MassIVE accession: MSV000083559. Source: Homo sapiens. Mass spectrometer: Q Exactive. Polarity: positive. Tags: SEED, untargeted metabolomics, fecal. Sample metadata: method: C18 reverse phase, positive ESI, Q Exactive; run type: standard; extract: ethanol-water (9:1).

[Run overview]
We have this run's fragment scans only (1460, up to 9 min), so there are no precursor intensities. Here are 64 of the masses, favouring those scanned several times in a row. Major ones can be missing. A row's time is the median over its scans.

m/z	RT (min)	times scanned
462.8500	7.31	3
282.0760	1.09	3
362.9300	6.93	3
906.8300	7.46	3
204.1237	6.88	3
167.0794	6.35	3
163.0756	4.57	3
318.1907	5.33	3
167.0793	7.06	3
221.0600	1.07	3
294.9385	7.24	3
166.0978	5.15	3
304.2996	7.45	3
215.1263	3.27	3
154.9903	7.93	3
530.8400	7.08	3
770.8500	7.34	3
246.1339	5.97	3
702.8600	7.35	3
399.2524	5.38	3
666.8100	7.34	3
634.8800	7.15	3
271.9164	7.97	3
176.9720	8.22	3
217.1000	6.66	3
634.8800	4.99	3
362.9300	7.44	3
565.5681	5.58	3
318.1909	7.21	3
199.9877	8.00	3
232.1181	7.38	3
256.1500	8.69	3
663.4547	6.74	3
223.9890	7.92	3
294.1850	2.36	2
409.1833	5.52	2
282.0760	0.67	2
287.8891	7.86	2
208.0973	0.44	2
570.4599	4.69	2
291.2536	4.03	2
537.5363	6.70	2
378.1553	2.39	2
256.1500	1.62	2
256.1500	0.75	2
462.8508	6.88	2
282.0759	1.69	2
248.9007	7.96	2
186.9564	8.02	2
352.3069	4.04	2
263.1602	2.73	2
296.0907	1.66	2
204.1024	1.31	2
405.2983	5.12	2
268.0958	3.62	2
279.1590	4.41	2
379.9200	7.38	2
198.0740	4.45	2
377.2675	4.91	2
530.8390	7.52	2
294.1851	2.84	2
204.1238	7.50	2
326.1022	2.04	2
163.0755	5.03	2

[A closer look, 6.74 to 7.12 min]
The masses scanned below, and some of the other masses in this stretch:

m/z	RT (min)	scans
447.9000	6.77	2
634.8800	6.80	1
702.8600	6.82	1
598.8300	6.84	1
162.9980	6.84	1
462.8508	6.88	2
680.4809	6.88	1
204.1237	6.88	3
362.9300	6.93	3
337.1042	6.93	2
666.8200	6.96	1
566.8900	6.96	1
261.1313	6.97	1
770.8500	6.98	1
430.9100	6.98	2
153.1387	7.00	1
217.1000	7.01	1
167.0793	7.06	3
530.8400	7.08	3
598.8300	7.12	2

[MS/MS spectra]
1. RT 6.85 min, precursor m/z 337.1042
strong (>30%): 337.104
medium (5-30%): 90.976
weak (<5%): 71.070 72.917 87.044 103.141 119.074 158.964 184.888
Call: Composition C18H18NaO5+; not identified further. Another ion of the same compound would help confirm this.

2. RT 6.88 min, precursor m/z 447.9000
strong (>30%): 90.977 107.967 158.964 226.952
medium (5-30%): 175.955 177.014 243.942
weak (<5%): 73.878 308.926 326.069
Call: Reads as inorganic or metal-containing ion.

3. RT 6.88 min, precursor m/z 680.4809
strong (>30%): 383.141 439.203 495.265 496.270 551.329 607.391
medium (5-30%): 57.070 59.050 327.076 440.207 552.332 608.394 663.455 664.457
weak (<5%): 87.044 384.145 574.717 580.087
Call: Likely Tris(2,4-di-tert-butylphenyl)phosphate, CC(C)(C)c1ccc(OP(=O)(Oc2ccc(C(C)(C)C)cc2C(C)(C)C)Oc2ccc(C(C)(C)C)cc2C(C)(C)C)c(C(C)(C)C)c1 (C42H63O4P, [M+NH4]+).
Peak formulas, by exact mass:
  m/z 57.070 C4H9+ (piece *C(C)(C)C)
  m/z 59.050 C3H7O+
  m/z 383.141 C22H24O4P+
  m/z 439.203 C26H32O4P+
  m/z 495.265 C30H40O4P+
  m/z 551.329 C34H48O4P+
  m/z 607.391 C38H56O4P+ (C4H11N lost)
  m/z 663.455 C42H64O4P+ (NH3 lost)
Possible structures for C42H63O4P [M+NH4]+ (probability):
  Tris(2,4-di-tert-butylphenyl)phosphate, CC(C)(C)c1ccc(OP(=O)(Oc2ccc(C(C)(C)C)cc2C(C)(C)C)Oc2ccc(C(C)(C)C)cc2C(C)(C)C)c(C(C)(C)C)c1: 0.86
  none of these: 0.14

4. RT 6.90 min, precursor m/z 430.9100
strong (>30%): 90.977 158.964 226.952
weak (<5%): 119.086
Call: Reads as salt cluster ion.

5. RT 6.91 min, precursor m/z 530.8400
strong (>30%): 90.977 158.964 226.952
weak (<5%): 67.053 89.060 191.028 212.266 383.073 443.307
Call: Reads as salt cluster ion (C5H9O12Cl2Na7K+).

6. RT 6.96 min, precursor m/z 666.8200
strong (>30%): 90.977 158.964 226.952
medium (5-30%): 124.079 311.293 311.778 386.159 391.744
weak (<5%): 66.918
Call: Reads as inorganic or metal-containing ion.

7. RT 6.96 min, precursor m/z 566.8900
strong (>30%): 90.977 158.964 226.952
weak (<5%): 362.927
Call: Reads as salt cluster ion.

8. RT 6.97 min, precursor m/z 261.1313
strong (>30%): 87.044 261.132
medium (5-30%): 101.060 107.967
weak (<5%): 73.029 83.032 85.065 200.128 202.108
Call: Likely pentaethylene glycol, OCCOCCOCCOCCOCCO (C10H22O6, [M+Na]+). Likely class: Organooxygen compounds. Another ion of the same compound would help confirm this.
Peak formulas, by exact mass:
  m/z 73.029 C3H5O2+
  m/z 85.065 C5H9O+
  m/z 87.044 C4H7O2+
  m/z 101.060 C5H9O2+
  m/z 261.132 C10H22NaO6+ (precursor)

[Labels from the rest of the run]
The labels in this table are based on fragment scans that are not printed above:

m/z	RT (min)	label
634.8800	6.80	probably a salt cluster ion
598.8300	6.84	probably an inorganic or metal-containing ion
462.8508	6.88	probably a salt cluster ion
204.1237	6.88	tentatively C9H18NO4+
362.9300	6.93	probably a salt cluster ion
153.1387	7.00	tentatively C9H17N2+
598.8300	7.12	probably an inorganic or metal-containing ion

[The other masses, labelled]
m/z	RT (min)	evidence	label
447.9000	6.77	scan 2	probably an inorganic or metal-containing ion
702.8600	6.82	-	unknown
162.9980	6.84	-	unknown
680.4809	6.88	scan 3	likely Tris(2,4-di-tert-butylphenyl)phosphate, C42H63O4P [M+NH4]+, usually a lab contaminant
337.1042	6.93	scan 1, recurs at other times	probably C18H18NaO5+ (perhaps background, or a peak's tail)
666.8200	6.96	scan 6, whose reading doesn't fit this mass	unknown
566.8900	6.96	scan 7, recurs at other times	probably a salt cluster ion (perhaps background, or a peak's tail)
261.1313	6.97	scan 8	likely pentaethylene glycol, C10H22O6 [M+Na]+, usually a lab contaminant
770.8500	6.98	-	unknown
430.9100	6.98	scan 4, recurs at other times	probably a salt cluster ion (perhaps background, or a peak's tail)
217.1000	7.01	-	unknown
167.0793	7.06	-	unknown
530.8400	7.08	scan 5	probably a salt cluster ion